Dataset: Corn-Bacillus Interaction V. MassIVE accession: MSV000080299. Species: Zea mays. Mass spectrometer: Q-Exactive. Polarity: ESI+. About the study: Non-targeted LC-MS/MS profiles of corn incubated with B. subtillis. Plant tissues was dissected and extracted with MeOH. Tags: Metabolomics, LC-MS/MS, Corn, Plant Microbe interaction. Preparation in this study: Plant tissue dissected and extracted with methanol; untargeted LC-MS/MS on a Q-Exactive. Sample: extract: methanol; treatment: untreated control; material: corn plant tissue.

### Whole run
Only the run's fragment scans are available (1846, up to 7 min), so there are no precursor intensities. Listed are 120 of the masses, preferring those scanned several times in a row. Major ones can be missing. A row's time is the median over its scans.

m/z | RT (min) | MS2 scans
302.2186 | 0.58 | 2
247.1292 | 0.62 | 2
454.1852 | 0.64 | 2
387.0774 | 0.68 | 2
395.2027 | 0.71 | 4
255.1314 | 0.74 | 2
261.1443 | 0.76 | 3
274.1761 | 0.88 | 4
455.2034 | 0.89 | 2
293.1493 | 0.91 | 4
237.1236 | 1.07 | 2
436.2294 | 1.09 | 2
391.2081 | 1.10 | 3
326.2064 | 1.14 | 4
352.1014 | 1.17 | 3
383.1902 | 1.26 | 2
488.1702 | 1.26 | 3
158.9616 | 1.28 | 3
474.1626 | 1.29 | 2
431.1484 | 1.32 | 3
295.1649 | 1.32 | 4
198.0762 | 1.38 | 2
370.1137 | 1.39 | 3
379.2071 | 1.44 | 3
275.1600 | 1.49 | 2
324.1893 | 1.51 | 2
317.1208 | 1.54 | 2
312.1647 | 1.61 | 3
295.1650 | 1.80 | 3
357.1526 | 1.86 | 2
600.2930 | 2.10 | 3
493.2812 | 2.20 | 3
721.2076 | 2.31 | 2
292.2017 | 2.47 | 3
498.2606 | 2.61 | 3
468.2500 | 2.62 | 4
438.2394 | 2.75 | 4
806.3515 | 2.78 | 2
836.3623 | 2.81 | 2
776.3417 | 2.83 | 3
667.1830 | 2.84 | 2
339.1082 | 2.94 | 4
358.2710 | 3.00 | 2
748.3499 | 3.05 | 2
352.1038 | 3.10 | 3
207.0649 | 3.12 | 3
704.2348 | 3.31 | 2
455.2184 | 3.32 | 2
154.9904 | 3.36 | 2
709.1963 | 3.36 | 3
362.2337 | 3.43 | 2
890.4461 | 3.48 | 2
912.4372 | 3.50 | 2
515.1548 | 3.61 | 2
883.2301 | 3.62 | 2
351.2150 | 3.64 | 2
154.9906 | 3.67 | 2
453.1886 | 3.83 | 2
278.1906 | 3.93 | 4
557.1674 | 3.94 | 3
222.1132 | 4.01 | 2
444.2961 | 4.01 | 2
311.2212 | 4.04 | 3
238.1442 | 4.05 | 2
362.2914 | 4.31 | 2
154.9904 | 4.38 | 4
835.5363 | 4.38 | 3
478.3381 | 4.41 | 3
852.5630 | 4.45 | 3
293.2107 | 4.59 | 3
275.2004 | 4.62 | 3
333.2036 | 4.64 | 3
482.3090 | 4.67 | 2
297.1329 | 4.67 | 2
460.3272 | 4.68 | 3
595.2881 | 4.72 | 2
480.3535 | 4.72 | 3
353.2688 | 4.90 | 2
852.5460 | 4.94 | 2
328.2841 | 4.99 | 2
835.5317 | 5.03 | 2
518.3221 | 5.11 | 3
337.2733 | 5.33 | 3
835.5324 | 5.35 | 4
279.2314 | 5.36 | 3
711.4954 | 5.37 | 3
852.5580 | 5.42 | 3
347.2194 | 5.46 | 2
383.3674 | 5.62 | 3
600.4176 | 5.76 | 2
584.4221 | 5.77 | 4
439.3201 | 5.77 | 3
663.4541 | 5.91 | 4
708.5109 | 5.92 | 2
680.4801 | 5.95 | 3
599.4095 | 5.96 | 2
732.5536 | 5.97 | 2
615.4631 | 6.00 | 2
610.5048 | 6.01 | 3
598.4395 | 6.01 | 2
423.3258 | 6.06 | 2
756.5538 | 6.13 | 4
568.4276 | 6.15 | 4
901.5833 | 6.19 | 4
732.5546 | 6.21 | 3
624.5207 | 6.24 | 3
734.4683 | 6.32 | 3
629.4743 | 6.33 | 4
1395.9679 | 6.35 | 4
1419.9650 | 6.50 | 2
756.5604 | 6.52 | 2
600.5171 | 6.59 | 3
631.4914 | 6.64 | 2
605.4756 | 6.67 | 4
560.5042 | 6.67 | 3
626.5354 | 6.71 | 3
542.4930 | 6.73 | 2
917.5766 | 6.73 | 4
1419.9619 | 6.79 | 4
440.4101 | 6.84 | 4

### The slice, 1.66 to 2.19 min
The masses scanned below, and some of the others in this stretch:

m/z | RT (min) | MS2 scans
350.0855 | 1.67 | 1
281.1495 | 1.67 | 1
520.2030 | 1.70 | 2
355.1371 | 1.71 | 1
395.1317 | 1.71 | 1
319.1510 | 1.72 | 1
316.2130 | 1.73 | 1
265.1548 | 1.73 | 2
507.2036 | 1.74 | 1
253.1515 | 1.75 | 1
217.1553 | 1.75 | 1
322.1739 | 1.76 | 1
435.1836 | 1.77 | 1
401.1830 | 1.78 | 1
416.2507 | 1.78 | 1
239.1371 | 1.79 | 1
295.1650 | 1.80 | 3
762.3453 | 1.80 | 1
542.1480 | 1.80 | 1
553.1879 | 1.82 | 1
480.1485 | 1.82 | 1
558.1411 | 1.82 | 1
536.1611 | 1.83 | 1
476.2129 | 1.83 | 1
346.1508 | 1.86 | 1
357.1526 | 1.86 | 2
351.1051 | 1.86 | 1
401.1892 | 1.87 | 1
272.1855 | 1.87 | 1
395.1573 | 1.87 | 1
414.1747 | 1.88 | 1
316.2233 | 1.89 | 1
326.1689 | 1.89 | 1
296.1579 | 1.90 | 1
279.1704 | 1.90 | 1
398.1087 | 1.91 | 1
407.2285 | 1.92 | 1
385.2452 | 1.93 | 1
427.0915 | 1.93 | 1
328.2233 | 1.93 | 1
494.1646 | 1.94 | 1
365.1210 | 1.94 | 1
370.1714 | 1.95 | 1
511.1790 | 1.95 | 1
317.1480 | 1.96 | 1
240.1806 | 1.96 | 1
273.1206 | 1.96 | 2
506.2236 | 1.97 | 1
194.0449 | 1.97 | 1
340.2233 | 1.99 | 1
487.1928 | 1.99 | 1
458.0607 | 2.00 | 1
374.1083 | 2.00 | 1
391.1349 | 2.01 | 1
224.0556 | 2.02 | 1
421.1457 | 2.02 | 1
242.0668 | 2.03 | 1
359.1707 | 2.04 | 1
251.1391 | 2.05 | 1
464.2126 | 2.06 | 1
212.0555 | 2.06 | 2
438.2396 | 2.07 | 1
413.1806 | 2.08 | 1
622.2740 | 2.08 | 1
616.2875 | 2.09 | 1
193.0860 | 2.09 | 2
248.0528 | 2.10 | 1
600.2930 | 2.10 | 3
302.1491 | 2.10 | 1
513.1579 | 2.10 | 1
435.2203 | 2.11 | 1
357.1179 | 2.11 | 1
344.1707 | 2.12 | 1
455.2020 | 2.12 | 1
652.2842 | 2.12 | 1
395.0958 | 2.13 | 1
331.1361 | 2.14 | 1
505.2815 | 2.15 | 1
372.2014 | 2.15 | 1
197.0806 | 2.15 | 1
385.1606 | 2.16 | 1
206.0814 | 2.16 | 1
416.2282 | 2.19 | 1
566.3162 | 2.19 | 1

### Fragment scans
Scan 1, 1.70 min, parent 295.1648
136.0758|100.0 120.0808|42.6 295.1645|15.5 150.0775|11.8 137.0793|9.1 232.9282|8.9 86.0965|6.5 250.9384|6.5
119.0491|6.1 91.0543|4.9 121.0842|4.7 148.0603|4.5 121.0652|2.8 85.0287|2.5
Formula C15H22N2O4, ion [M+H]+. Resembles H-Tyr-Leu-OH (C(N)(Cc1ccc(O)cc1)C(=O)NC(CC(C)C)C(=O)O) but not peak for peak; possibly an isomer.
Annotated peaks:
m/z 295.1645 C15H23N2O4+ precursor
m/z 136.0758 C8H10NO+
m/z 121.0652 C8H9O+
m/z 120.0808 C8H10N+
m/z 119.0491 C8H7O+
m/z 91.0543 C7H7+
m/z 86.0965 C5H12N+

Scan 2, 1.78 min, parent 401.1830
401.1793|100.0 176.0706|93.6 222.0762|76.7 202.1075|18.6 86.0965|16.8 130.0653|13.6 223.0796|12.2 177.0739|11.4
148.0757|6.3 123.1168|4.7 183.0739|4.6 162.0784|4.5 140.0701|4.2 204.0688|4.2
Low-mass fragments fit 130.0653 C9H8N+, 123.1168 C9H15+, 86.0965 C5H12N+. Often a marker: 86.0965 (leucine or isoleucine immonium); isomers are possible. Tentative formulas, best first: C17H29N4O5S+, score 0.13.

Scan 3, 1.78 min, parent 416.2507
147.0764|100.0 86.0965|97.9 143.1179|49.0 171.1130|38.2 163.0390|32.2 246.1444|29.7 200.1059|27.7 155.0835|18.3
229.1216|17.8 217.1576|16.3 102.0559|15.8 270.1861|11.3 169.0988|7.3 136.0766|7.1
Low-mass fragments fit 136.0766 C8H10NO+, 102.0559 C4H8NO2+, 86.0965 C5H12N+. Often a marker: 86.0965 (leucine or isoleucine immonium); isomers are possible.

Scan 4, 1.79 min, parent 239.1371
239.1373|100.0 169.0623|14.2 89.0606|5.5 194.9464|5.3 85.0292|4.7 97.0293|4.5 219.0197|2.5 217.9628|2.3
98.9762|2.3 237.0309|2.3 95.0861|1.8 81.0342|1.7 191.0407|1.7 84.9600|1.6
The ion is C10H20N2NaO3+. This ion alone may not settle the call.

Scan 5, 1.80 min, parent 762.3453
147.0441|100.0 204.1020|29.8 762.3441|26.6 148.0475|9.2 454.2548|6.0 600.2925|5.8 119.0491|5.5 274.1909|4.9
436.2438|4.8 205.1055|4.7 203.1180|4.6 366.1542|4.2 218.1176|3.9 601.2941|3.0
C37H52N3O14+; most likely C37H51N3O14 as [M+H]+. No structure assigned. Confidence 0.86.
Annotated peaks:
m/z 762.3441 C37H52N3O14+ precursor
m/z 600.2925 C31H42N3O9+
m/z 454.2548 C22H36N3O7+
m/z 436.2438 C22H34N3O6+
m/z 366.1542 C18H24NO7+
m/z 274.1909 C16H24N3O+
m/z 204.1020 C12H14NO2+
m/z 203.1180 C12H15N2O+
m/z 147.0441 C9H7O2+
m/z 119.0491 C8H7O+
Possible structures for C37H51N3O14 [M+H]+ (probability):
13% O=C(C=Cc1ccc(OC2OC(CO)C(O)C(O)C2O)cc1)NCCCCNCCCNC(=O)C=Cc1ccc(OC2OC(CO)C(O)C(O)C2O)cc1 (in silico)
87% something else

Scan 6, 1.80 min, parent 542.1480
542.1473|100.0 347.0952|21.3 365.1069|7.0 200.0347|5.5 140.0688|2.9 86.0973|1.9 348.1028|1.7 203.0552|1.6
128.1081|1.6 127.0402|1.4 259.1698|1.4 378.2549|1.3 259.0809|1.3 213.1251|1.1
C21H29NNaO14+; most likely C21H29NO14 as [M+Na]+. No structure assigned. Confidence 0.94.
Annotated peaks:
m/z 542.1473 C21H29NNaO14+ precursor
m/z 259.1698 C17H23O2+
m/z 259.0809 C11H15O7+
m/z 213.1251 C13H18NaO+
m/z 203.0552 C8H11O6+
m/z 200.0347 C11H6NO3+
m/z 140.0688 C5H11NNaO2+
m/z 128.1081 C7H14NO+
m/z 86.0973 C5H12N+
Possible structures for C21H29NO14 [M+Na]+ (probability):
15% COc1ccc2c(c1)OC(OC1OC(COC3OC(CO)C(O)C(O)C3O)C(O)C(O)C1O)C(=O)N2 (in silico)
3% O=C1C(COC2OC(COC3OC(CO)C(O)C(O)C3O)C(O)C(O)C2O)Oc2ccccc2N1O (in silico)
82% something else

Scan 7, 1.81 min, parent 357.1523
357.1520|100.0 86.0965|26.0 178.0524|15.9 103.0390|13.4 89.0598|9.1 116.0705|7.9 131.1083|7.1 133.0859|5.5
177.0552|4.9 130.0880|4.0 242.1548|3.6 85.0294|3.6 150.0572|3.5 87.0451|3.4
Low-mass fragments fit 116.0705 C5H10NO2+, 103.0390 C4H7O3+, 89.0598 C4H9O2+, 87.0451 C4H7O2+, 86.0965 C5H12N+, 85.0294 C4H5O2+. Often a marker: 89.0598 (polyethylene glycol unit), 86.0965 (leucine or isoleucine immonium); isomers are possible.

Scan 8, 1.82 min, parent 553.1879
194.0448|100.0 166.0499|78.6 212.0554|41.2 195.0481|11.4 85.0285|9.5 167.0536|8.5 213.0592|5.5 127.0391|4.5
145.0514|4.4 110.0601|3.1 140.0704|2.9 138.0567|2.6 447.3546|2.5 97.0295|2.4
[M+NH4]+ of C21H29NO15; a weak lead is DIBOA dihexose, COc1ccc2c(c1)OC(OC1OC(CO)C(O)C(OC3OC(CO)C(O)C(O)C3O)C1O)C(=O)N2O or something close to it. Confidence 0.53.
Annotated peaks:
m/z 212.0554 C9H10NO5+
m/z 194.0448 C9H8NO4+
m/z 166.0499 C8H8NO3+
m/z 127.0391 C6H7O3+
m/z 85.0285 C4H5O2+
Possible structures for C21H29NO15 [M+NH4]+ (probability):
26% DIBOA dihexose, COc1ccc2c(c1)OC(OC1OC(CO)C(O)C(OC3OC(CO)C(O)C(O)C3O)C1O)C(=O)N2O
13% COc1ccc2c(c1)OC(OC1OC(CO)C(O)C(O)C1O)C(=O)N2OC1OC(CO)C(O)C(O)C1O
5% COc1ccc2c(c1)OC(OC1OC(COC3OC(CO)C(O)C(O)C3O)C(O)C(O)C1O)C(=O)N2O (in silico)
3% COc1ccc2c(c1)OC(OC1OC(CO)C(OC3OC(CO)C(O)C(O)C3O)C(O)C1O)C(=O)N2O (in silico)
3% DIMBOA + O-Hex-Hex, COc1ccc2c(c1)OC(OC1OC(CO)C(O)C(O)C1OC1OC(CO)C(O)C(O)C1O)C(=O)N2O (in silico)
50% something else

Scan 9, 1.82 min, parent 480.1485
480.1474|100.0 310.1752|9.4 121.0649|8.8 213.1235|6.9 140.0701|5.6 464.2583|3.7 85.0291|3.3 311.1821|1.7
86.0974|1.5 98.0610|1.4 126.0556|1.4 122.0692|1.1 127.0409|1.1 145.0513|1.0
Low-mass fragments fit 126.0556 C6H8NO2+, 98.0610 C5H8NO+, 86.0974 C5H12N+, 85.0291 C4H5O2+. Often a marker: 86.0974 (leucine or isoleucine immonium); isomers are possible.

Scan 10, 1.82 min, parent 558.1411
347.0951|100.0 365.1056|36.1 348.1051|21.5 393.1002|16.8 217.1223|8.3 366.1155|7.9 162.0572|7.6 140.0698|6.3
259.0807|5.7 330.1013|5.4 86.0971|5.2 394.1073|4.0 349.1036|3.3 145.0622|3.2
Elutes with scan 8, and together they fit one molecule, C21H29NO15, as [M+NH4]+ there and [M+Na]+ here. The ion is then C21H29NNaO15+.
Annotated peaks:
m/z 366.1155 C15H21NNaO8+
m/z 348.1051 C15H19NNaO7+
m/z 330.1013 C10H20NO11+
m/z 217.1223 C14H17O2+
m/z 140.0698 C7H10NO2+
m/z 86.0971 C5H12N+
Possible structures for C21H29NO15 [M+Na]+ (probability):
7% COc1ccc2c(c1)OC(OC1OC(COC3OC(CO)C(O)C(O)C3O)C(O)C(O)C1O)C(=O)N2O (in silico)
5% COc1ccc2c(c1)OC(OC1OC(CO)C(OC3OC(CO)C(O)C(O)C3O)C(O)C1O)C(=O)N2O (in silico)
88% something else

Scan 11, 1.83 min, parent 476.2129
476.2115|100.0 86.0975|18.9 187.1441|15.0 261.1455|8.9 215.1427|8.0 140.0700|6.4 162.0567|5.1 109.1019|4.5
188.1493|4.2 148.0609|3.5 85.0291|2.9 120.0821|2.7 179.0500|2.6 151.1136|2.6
Low-mass fragments fit 109.1019 C8H13+, 86.0975 C5H12N+, 85.0291 C4H5O2+. Often a marker: 86.0975 (leucine or isoleucine immonium); isomers are possible.

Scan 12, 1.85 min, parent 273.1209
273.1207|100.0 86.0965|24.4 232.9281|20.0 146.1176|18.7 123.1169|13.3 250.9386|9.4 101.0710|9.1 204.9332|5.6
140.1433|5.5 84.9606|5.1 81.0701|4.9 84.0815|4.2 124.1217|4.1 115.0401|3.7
Low-mass fragments fit 123.1169 C9H15+, 101.0710 C4H9N2O+, 86.0965 C5H12N+, 84.0815 C5H10N+, 81.0701 C6H9+. Often a marker: 86.0965 (leucine or isoleucine immonium), 84.0815 (lysine or pipecolate immonium); isomers are possible.

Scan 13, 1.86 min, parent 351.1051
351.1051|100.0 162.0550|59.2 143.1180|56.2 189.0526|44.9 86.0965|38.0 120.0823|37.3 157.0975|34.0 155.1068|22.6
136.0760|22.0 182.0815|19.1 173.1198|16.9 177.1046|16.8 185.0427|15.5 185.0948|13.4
Losses from the precursor: C6H10O5 to 189.0526. Low-mass fragments fit 86.0965 C5H12N+. Often a marker: 86.0965 (leucine or isoleucine immonium); isomers are possible.

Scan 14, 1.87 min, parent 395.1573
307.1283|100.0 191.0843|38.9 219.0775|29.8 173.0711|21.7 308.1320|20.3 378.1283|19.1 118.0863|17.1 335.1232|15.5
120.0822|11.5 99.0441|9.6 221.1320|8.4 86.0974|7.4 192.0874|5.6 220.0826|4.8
Low-mass fragments fit 118.0863 C5H12NO2+, 86.0974 C5H12N+.

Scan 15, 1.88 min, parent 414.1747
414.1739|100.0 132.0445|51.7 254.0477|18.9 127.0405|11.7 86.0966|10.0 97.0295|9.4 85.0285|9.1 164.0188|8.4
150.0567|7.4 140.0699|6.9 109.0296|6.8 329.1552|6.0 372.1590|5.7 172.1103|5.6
Low-mass fragments fit 97.0295 C5H5O2+, 86.0966 C5H12N+, 85.0285 C4H5O2+. Often a marker: 86.0966 (leucine or isoleucine immonium); isomers are possible.

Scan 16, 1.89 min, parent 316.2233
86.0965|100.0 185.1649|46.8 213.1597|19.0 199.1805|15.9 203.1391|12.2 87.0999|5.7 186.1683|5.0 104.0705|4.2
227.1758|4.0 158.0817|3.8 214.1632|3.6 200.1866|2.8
C15H30N3O4+; most likely C15H29N3O4 as [M+H]+. No structure assigned. Confidence 0.98.
Annotated peaks:
m/z 213.1597 C11H21N2O2+
m/z 203.1391 C9H19N2O3+
m/z 199.1805 C11H23N2O+
m/z 185.1649 C10H21N2O+
m/z 104.0705 C4H10NO2+
m/z 86.0965 C5H12N+

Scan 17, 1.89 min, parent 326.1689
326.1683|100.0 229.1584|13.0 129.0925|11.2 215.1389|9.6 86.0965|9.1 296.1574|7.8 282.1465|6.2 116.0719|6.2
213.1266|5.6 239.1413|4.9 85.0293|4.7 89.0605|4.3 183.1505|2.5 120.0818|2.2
The ion is C13H25N3NaO5+. This ion alone may not settle the call.

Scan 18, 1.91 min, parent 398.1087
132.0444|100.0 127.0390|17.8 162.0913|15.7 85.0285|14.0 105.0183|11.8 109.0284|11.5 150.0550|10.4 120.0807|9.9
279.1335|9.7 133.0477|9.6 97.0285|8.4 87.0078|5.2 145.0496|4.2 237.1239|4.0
C17H20NO10+; most likely C17H19NO10 as [M+H]+. No structure assigned. Confidence 0.97.
Annotated peaks:
m/z 162.0913 C10H12NO+
m/z 150.0550 C8H8NO2+
m/z 145.0496 C6H9O4+
m/z 132.0444 C8H6NO+
m/z 127.0390 C6H7O3+
m/z 120.0807 C8H10N+
m/z 109.0284 C6H5O2+
m/z 105.0183 C3H5O4+
m/z 97.0285 C5H5O2+
m/z 87.0078 C3H3O3+
m/z 85.0285 C4H5O2+
Possible structures for C17H19NO10 [M+H]+ (probability):
18% O=C(O)CC(=O)OCC1OC(OC2C(O)=Nc3ccccc32)C(O)C(O)C1O (in silico)
82% something else

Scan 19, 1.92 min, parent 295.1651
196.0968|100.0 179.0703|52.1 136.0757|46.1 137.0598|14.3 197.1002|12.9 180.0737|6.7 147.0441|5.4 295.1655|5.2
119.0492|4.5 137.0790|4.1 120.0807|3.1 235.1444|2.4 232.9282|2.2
C15H23N2O4+; most likely C15H22N2O4 as [M+H]+. No structure assigned. Confidence 0.97. Likely class: Carboxylic acids and derivatives.
Annotated peaks:
m/z 295.1655 C15H23N2O4+ precursor
m/z 196.0968 C10H14NO3+ (loss of C5H9NO)
m/z 179.0703 C10H11O3+
m/z 147.0441 C9H7O2+
m/z 137.0598 C8H9O2+
m/z 136.0757 C8H10NO+
m/z 119.0492 C8H7O+
Possible structures for C15H22N2O4 [M+H]+ (probability):
18% COC(=O)C(Cc1ccc(O)cc1)NC(=O)C(N)C(C)C
82% something else

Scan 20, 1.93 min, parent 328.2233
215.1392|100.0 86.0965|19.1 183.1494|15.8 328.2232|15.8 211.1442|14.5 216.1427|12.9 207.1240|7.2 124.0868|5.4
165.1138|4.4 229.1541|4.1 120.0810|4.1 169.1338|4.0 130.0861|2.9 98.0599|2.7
C16H30N3O4+; most likely C16H29N3O4 as [M+H]+. No structure assigned. Confidence 0.97.
Annotated peaks:
m/z 328.2232 C16H30N3O4+ precursor
m/z 229.1541 C11H21N2O3+ (loss of C5H9NO)
m/z 215.1392 C10H19N2O3+
m/z 211.1442 C11H19N2O2+
m/z 183.1494 C10H19N2O+
m/z 124.0868 C6H10N3+
m/z 120.0810 C8H10N+
m/z 86.0965 C5H12N+
Possible structures for C16H29N3O4 [M+H]+ (probability):
45% Ile-Pro-Val, CCC(C)C(N)C(=O)N1CCCC1C(=O)NC(C(=O)O)C(C)C
7% Leu-Pro-Val, CC(C)CC(N)C(=O)N1CCCC1C(=O)NC(C(=O)O)C(C)C
48% something else

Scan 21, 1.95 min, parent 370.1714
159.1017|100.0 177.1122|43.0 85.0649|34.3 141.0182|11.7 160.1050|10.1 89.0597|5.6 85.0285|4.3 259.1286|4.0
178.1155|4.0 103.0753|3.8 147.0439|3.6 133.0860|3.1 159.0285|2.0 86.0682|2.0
C14H28NO10+; most likely C14H24O10 as [M+NH4]+. No structure assigned. Confidence 0.98.
Annotated peaks:
m/z 177.1122 C8H17O4+
m/z 159.1017 C8H15O3+
m/z 141.0182 C6H5O4+
m/z 89.0597 C4H9O2+
m/z 85.0649 C5H9O+
m/z 85.0285 C4H5O2+

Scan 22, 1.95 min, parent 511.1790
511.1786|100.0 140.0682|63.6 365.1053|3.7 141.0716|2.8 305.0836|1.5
The ion is C22H32NaO12+. This ion alone may not settle the call.

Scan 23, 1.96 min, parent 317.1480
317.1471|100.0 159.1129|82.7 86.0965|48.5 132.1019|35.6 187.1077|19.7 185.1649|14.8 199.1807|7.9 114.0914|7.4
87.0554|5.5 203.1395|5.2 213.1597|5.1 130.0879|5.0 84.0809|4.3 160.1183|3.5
C15H22N2NaO4+; most likely C15H22N2O4 as [M+Na]+. No structure assigned. This ion alone may not settle the call. Confidence 0.90.
Annotated peaks:
m/z 317.1471 C15H22N2NaO4+ precursor
m/z 213.1597 C11H21N2O2+
m/z 187.1077 C8H15N2O3+
m/z 159.1129 C7H15N2O2+
m/z 132.1019 C6H14NO2+
m/z 114.0914 C6H12NO+
m/z 87.0554 C3H7N2O+
m/z 86.0965 C5H12N+
m/z 84.0809 C5H10N+

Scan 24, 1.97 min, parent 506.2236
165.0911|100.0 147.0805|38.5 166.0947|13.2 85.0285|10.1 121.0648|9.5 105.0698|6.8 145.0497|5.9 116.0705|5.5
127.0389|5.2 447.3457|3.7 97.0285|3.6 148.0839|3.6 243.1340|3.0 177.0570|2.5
C22H36NO12+; most likely C22H32O12 as [M+NH4]+. No structure assigned. Confidence 0.97.
Annotated peaks:
m/z 165.0911 C10H13O2+
m/z 147.0805 C10H11O+
m/z 145.0497 C6H9O4+
m/z 127.0389 C6H7O3+
m/z 121.0648 C8H9O+
m/z 105.0698 C8H9+
m/z 85.0285 C4H5O2+

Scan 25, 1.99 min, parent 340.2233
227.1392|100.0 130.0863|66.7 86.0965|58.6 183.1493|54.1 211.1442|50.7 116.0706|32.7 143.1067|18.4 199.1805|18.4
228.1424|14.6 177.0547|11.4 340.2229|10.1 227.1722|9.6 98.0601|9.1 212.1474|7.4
C17H30N3O4+; most likely C17H29N3O4 as [M+H]+. No structure assigned. Confidence 0.98.
Annotated peaks:
m/z 340.2229 C17H30N3O4+ precursor
m/z 227.1392 C11H19N2O3+
m/z 211.1442 C11H19N2O2+
m/z 199.1805 C11H23N2O+
m/z 183.1493 C10H19N2O+
m/z 177.0547 C10H9O3+
m/z 143.1067 C8H15O2+
m/z 130.0863 C6H12NO2+
m/z 116.0706 C5H10NO2+
m/z 98.0601 C5H8NO+
m/z 86.0965 C5H12N+
Possible structures for C17H29N3O4 [M+H]+ (probability):
11% COC(=O)C1CCCN1C(=O)C1CCCN1C(=O)C(N)CC(C)C (in silico)
89% something else

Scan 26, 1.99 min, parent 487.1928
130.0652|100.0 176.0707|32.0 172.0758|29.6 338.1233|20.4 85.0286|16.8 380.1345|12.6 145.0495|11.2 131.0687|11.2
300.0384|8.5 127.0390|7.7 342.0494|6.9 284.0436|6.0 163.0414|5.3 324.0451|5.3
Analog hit: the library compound | O=C(O)Cc1cn(C2OC(CO)C(O)C(O)C2OC2OC(CO)C(O)C(O)C2O)c2ccccc12 | [M+NH4]+ | delta -30.0106 | -CH2O. Formula C21H27NO11, [M+NH4]+. The scaffold is a hypothesis.
Annotated peaks:
m/z 338.1233 C16H20NO7+
m/z 176.0707 C10H10NO2+
m/z 172.0758 C11H10NO+
m/z 145.0495 C6H9O4+
m/z 130.0652 C9H8N+
m/z 127.0390 C6H7O3+
m/z 85.0286 C4H5O2+

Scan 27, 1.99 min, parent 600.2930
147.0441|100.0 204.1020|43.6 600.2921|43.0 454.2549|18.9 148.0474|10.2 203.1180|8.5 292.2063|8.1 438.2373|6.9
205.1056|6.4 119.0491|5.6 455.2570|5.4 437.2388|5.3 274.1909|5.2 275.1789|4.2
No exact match. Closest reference: Dicoumaroyl Spermidine, O=C(C=Cc1ccc(O)cc1)NCCCCNCCCNC(=O)C=Cc1ccc(O)cc1 ([M+H]+ 438.2387), shifted by +162.0528 (+C6H10O5). So [M+H]+ of C31H41N3O9. The link is tentative.
Annotated peaks:
m/z 600.2921 C31H42N3O9+ precursor
m/z 454.2549 C22H36N3O7+
m/z 438.2373 C25H32N3O4+
m/z 292.2063 C21H26N+
m/z 275.1789 C21H23+
m/z 274.1909 C16H24N3O+
m/z 204.1020 C12H14NO2+
m/z 203.1180 C12H15N2O+
m/z 147.0441 C9H7O2+
m/z 119.0491 C8H7O+

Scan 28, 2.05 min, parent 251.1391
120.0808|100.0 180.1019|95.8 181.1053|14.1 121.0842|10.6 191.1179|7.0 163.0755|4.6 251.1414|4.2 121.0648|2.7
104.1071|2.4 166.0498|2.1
[M+H]+ of C13H18N2O3; a weak lead is COC(=O)C(Cc1ccccc1)NC(=O)C(C)N or something close to it. Confidence 0.62.
Annotated peaks:
m/z 251.1414 C13H19N2O3+ precursor
m/z 191.1179 C11H15N2O+ (loss of C2H4O2)
m/z 180.1019 C10H14NO2+ (loss of C3H5NO)
m/z 163.0755 C10H11O2+ (loss of C3H8N2O)
m/z 120.0808 C8H10N+

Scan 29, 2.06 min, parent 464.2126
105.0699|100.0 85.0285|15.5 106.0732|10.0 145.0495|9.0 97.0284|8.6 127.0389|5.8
C20H34NO11+; most likely C20H30O11 as [M+NH4]+. No structure assigned. Confidence 1.00.
Annotated peaks:
m/z 145.0495 C6H9O4+
m/z 127.0389 C6H7O3+
m/z 105.0699 C8H9+
m/z 97.0284 C5H5O2+
m/z 85.0285 C4H5O2+
Possible structures for C20H30O11 [M+NH4]+ (probability):
10% CC(OC1OC(COC2OC(CO)C(O)C(O)C2O)C(O)C(O)C1O)c1ccccc1
90% something else

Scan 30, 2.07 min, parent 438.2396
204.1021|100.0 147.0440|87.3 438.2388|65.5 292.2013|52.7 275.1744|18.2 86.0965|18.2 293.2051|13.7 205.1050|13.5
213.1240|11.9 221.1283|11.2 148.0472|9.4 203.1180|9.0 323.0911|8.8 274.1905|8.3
Tentative: Dicoumaroyl Spermidine (C25H31N3O4, [M+H]+), O=C(C=Cc1ccc(O)cc1)NCCCCNCCCNC(=O)C=Cc1ccc(O)cc1, or a close isomer.
Annotated peaks:
m/z 438.2388 C25H32N3O4+ precursor
m/z 292.2013 C16H26N3O2+
m/z 275.1744 C16H23N2O2+
m/z 274.1905 C16H24N3O+
m/z 221.1283 C12H17N2O2+
m/z 204.1021 C12H14NO2+
m/z 203.1180 C12H15N2O+
m/z 147.0440 C9H7O2+

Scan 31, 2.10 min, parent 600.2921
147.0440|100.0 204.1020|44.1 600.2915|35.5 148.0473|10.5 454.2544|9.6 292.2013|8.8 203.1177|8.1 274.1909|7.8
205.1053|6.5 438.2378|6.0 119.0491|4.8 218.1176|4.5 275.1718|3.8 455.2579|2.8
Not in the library, but it fragments like Dicoumaroyl Spermidine (O=C(C=Cc1ccc(O)cc1)NCCCCNCCCNC(=O)C=Cc1ccc(O)cc1) offset by +162.0528 = +C6H10O5. Likely C31H41N3O9, observed as [M+H]+. The scaffold is a hypothesis.
Annotated peaks:
m/z 600.2915 C31H42N3O9+ precursor
m/z 454.2544 C22H36N3O7+
m/z 438.2378 C25H32N3O4+
m/z 292.2013 C16H26N3O2+
m/z 274.1909 C16H24N3O+
m/z 204.1020 C12H14NO2+
m/z 203.1177 C12H15N2O+
m/z 147.0440 C9H7O2+
m/z 119.0491 C8H7O+

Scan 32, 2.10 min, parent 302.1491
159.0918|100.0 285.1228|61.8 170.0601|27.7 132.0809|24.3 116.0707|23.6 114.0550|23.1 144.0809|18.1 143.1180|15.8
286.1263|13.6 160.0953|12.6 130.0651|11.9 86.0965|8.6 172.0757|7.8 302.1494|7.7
Level 3: C16H19N3O3 | [M+H]+ | trp-pro or isomer | NC(Cc1c[nH]c2ccccc12)C(=O)N1CCCC1C(=O)O.
Annotated peaks:
m/z 302.1494 C16H20N3O3+ precursor
m/z 285.1228 C16H17N2O3+ (loss of NH3)
m/z 170.0601 C11H8NO+
m/z 159.0918 C10H11N2+
m/z 144.0809 C10H10N+
m/z 132.0809 C9H10N+

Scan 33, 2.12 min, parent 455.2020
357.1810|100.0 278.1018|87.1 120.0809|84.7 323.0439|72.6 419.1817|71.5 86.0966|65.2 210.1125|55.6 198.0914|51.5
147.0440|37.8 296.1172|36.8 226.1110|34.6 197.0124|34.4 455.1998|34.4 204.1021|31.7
C21H31N2O9+; most likely C21H30N2O9 as [M+H]+. No structure assigned. This scan alone may not settle the call. Confidence 0.84.
Annotated peaks:
m/z 455.1998 C21H31N2O9+ precursor
m/z 419.1817 C21H27N2O7+ (loss of 2 H2O)
m/z 357.1810 C20H25N2O4+
m/z 278.1018 C14H16NO5+
m/z 226.1110 C14H14N2O+•
m/z 210.1125 C11H16NO3+
m/z 204.1021 C12H14NO2+
m/z 198.0914 C13H12NO+
m/z 147.0440 C9H7O2+
m/z 120.0809 C8H10N+
m/z 86.0966 C5H12N+

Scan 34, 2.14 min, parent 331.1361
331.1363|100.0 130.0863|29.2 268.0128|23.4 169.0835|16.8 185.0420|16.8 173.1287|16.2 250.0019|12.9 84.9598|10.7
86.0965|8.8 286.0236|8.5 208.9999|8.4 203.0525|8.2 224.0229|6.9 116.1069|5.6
Losses from the precursor: C6H10O5 to 169.0835. Low-mass fragments fit 86.0965 C5H12N+. Often a marker: 86.0965 (leucine or isoleucine immonium); isomers are possible.

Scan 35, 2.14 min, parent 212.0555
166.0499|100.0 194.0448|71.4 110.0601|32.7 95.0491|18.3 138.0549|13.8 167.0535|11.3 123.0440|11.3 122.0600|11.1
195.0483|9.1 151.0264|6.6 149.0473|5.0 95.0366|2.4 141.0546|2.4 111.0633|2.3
The ion is C9H10NO5+. Confidence 1.00. Likely class: Benzoxazines.
Annotated peaks:
m/z 194.0448 C9H8NO4+ (loss of H2O)
m/z 166.0499 C8H8NO3+ (loss of CH2O2)
m/z 138.0549 C7H8NO2+ (loss of C2H2O3)
m/z 123.0440 C7H7O2+ (loss of C2H3NO3)
m/z 122.0600 C7H8NO+ (loss of C2H2O4)
m/z 110.0601 C6H8NO+
m/z 95.0491 C6H7O+

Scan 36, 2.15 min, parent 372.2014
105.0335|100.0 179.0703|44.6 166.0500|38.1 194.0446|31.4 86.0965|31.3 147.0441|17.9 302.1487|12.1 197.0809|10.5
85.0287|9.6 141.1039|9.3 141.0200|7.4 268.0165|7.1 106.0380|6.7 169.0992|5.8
Low-mass fragments fit 86.0965 C5H12N+, 85.0287 C4H5O2+. Often a marker: 86.0965 (leucine or isoleucine immonium); isomers are possible.

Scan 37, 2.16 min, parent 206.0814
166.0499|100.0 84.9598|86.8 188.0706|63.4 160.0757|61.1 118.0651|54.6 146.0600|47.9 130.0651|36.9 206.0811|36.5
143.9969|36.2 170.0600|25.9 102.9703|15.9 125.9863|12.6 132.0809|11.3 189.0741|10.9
Likely Indolelactic acid, O=C(O)C(O)Cc1c[nH]c2ccccc12 (C11H11NO3, [M+H]+). Confidence 0.81.
Annotated peaks:
m/z 206.0811 C11H12NO3+ precursor
m/z 188.0706 C11H10NO2+ (loss of H2O)
m/z 170.0600 C11H8NO+ (loss of 2 H2O)
m/z 166.0499 C8H8NO3+ (loss of C3H4)
m/z 160.0757 C10H10NO+ (loss of CH2O2)
m/z 146.0600 C9H8NO+ (loss of C2H4O2)
m/z 132.0809 C9H10N+ from *Cc1c[nH]c2ccccc12
m/z 130.0651 C9H8N+ indolylmethyl (quinolinium)
m/z 118.0651 C8H8N+ from *c1c[nH]c2ccccc12
Possible structures for C11H11NO3 [M+H]+ (probability):
81% Indolelactic acid, O=C(O)C(O)Cc1c[nH]c2ccccc12
5% 2-hydroxy-3-(1H-indol-5-yl)propanoic acid, O=C(O)C(O)Cc1ccc2[nH]ccc2c1
14% something else

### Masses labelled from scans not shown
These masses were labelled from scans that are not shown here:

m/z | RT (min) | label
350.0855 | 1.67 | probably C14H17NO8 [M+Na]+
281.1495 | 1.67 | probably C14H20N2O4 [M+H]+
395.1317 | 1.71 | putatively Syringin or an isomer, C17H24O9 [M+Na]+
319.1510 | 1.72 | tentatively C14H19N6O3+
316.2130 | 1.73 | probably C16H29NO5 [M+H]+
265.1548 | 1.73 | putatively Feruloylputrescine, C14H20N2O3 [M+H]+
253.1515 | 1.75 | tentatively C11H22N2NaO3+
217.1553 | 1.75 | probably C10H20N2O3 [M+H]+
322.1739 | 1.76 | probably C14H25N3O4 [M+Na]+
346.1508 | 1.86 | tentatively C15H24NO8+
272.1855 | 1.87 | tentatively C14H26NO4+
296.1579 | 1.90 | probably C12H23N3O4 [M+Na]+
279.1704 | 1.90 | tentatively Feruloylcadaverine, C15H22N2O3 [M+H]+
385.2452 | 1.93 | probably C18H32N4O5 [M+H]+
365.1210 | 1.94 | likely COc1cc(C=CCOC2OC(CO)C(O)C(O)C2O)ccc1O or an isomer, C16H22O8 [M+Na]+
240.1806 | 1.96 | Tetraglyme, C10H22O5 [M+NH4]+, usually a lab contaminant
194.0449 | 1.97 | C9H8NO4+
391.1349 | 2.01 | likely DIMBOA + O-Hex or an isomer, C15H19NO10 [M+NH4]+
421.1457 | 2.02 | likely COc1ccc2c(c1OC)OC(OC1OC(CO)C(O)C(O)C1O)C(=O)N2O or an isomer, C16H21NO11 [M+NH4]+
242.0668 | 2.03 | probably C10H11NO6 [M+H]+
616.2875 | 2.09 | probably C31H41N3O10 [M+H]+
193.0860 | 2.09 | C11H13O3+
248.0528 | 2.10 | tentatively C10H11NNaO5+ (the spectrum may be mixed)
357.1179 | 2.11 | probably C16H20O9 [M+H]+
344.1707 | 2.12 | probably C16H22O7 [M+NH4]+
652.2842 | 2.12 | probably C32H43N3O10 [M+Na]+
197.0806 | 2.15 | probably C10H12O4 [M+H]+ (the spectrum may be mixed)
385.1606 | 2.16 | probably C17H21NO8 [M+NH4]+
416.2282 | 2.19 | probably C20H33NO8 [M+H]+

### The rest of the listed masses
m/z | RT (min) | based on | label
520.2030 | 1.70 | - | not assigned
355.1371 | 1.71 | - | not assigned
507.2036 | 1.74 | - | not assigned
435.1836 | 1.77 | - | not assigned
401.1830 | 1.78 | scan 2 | not assigned
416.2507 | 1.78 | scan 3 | not assigned
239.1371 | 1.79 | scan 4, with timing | probably [M+Na]+ of the molecule that gives 217.1553 (C10H20N2O3)
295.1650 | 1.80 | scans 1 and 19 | tentatively H-Tyr-Leu-OH or an isomer, C15H22N2O4 [M+H]+
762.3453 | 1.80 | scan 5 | probably C37H51N3O14 [M+H]+
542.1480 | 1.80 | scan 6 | probably C21H29NO14 [M+Na]+
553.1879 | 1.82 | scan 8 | tentatively DIBOA dihexose or an isomer, C21H29NO15 [M+NH4]+
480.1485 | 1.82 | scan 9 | not assigned
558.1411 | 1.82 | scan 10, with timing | probably [M+Na]+ of the molecule that gives 553.1879 (tentatively DIBOA dihexose or an isomer)
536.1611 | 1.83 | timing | probably [M+H]+ of the molecule that gives 553.1879 (tentatively DIBOA dihexose or an isomer)
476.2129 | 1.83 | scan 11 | not assigned
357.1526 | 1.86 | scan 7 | not assigned
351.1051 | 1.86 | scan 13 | not assigned
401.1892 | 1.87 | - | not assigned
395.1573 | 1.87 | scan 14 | not assigned
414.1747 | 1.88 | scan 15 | not assigned
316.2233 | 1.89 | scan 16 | probably C15H29N3O4 [M+H]+
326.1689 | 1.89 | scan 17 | probably C13H25N3NaO5+
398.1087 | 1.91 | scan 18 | probably C17H19NO10 [M+H]+
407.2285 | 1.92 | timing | probably [M+Na]+ of the molecule that gives 385.2452 (C18H32N4O5)
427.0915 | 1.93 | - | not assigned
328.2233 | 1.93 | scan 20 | probably C16H29N3O4 [M+H]+
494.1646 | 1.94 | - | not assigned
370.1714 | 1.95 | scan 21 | probably C14H24O10 [M+NH4]+
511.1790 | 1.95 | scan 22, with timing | probably [M+Na]+ of the molecule that gives 506.2236 (C22H32O12)
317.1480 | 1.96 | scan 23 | probably C15H22N2O4 [M+Na]+
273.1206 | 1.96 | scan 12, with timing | probably [M+Na]+ of the molecule that gives 251.1391 (tentatively COC(=O)C(Cc1ccccc1)NC(=O)C(C)N or an isomer)
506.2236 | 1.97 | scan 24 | probably C22H32O12 [M+NH4]+
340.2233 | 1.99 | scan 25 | probably C17H29N3O4 [M+H]+
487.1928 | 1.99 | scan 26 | probably C21H27NO11 [M+NH4]+
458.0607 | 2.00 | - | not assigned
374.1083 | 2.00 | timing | probably [M+H]+ of the molecule that gives 391.1349 (likely DIMBOA + O-Hex or an isomer)
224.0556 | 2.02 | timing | probably [M+H-H2O]+ of the molecule that gives 242.0668 (C10H11NO6)
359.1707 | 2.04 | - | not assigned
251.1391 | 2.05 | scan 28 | tentatively COC(=O)C(Cc1ccccc1)NC(=O)C(C)N or an isomer, C13H18N2O3 [M+H]+
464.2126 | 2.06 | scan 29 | probably C20H30O11 [M+NH4]+
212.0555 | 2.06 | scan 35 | C9H10NO5+
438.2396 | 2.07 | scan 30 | tentatively Dicoumaroyl Spermidine or an isomer, C25H31N3O4 [M+H]+
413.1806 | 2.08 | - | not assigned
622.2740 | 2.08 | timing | probably [M+Na]+ of the molecule that gives 600.2930 (C31H41N3O9)
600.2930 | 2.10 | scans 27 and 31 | probably C31H41N3O9 [M+H]+
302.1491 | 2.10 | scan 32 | tentatively trp-pro or an isomer, C16H19N3O3 [M+H]+
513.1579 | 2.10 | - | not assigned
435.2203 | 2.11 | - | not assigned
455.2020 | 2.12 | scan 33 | probably C21H30N2O9 [M+H]+
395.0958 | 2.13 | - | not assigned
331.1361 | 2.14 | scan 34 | not assigned
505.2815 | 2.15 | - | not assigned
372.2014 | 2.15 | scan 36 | not assigned
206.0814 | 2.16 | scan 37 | likely Indolelactic acid, C11H11NO3 [M+H]+
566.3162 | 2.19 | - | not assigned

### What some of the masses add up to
- At 1.75 min, 2 masses probably come from one molecule, C10H20N2O3: 217.1553 [M+H]+ and 239.1371 [M+Na]+.
- At 1.82 min, 3 masses probably come from one molecule, tentatively DIBOA dihexose or an isomer (C21H29NO15): 553.1879 [M+NH4]+, 536.1611 [M+H]+ and 558.1411 [M+Na]+.
- At 1.93 min, 2 masses probably come from one molecule, C18H32N4O5: 385.2452 [M+H]+ and 407.2285 [M+Na]+.
- At 1.97 min, 2 masses probably come from one molecule, C22H32O12: 506.2236 [M+NH4]+ and 511.1790 [M+Na]+.
- At 2.01 min, 2 masses probably come from one molecule, likely DIMBOA + O-Hex or an isomer (C15H19NO10): 391.1349 [M+NH4]+ and 374.1083 [M+H]+.
- At 2.03 min, 2 masses probably come from one molecule, C10H11NO6: 242.0668 [M+H]+ and 224.0556 [M+H-H2O]+.
- At 2.05 min, 2 masses probably come from one molecule, tentatively COC(=O)C(Cc1ccccc1)NC(=O)C(C)N or an isomer (C13H18N2O3): 251.1391 [M+H]+ and 273.1206 [M+Na]+.
- At 2.10 min, 2 masses probably come from one molecule, C31H41N3O9: 600.2930 [M+H]+ and 622.2740 [M+Na]+.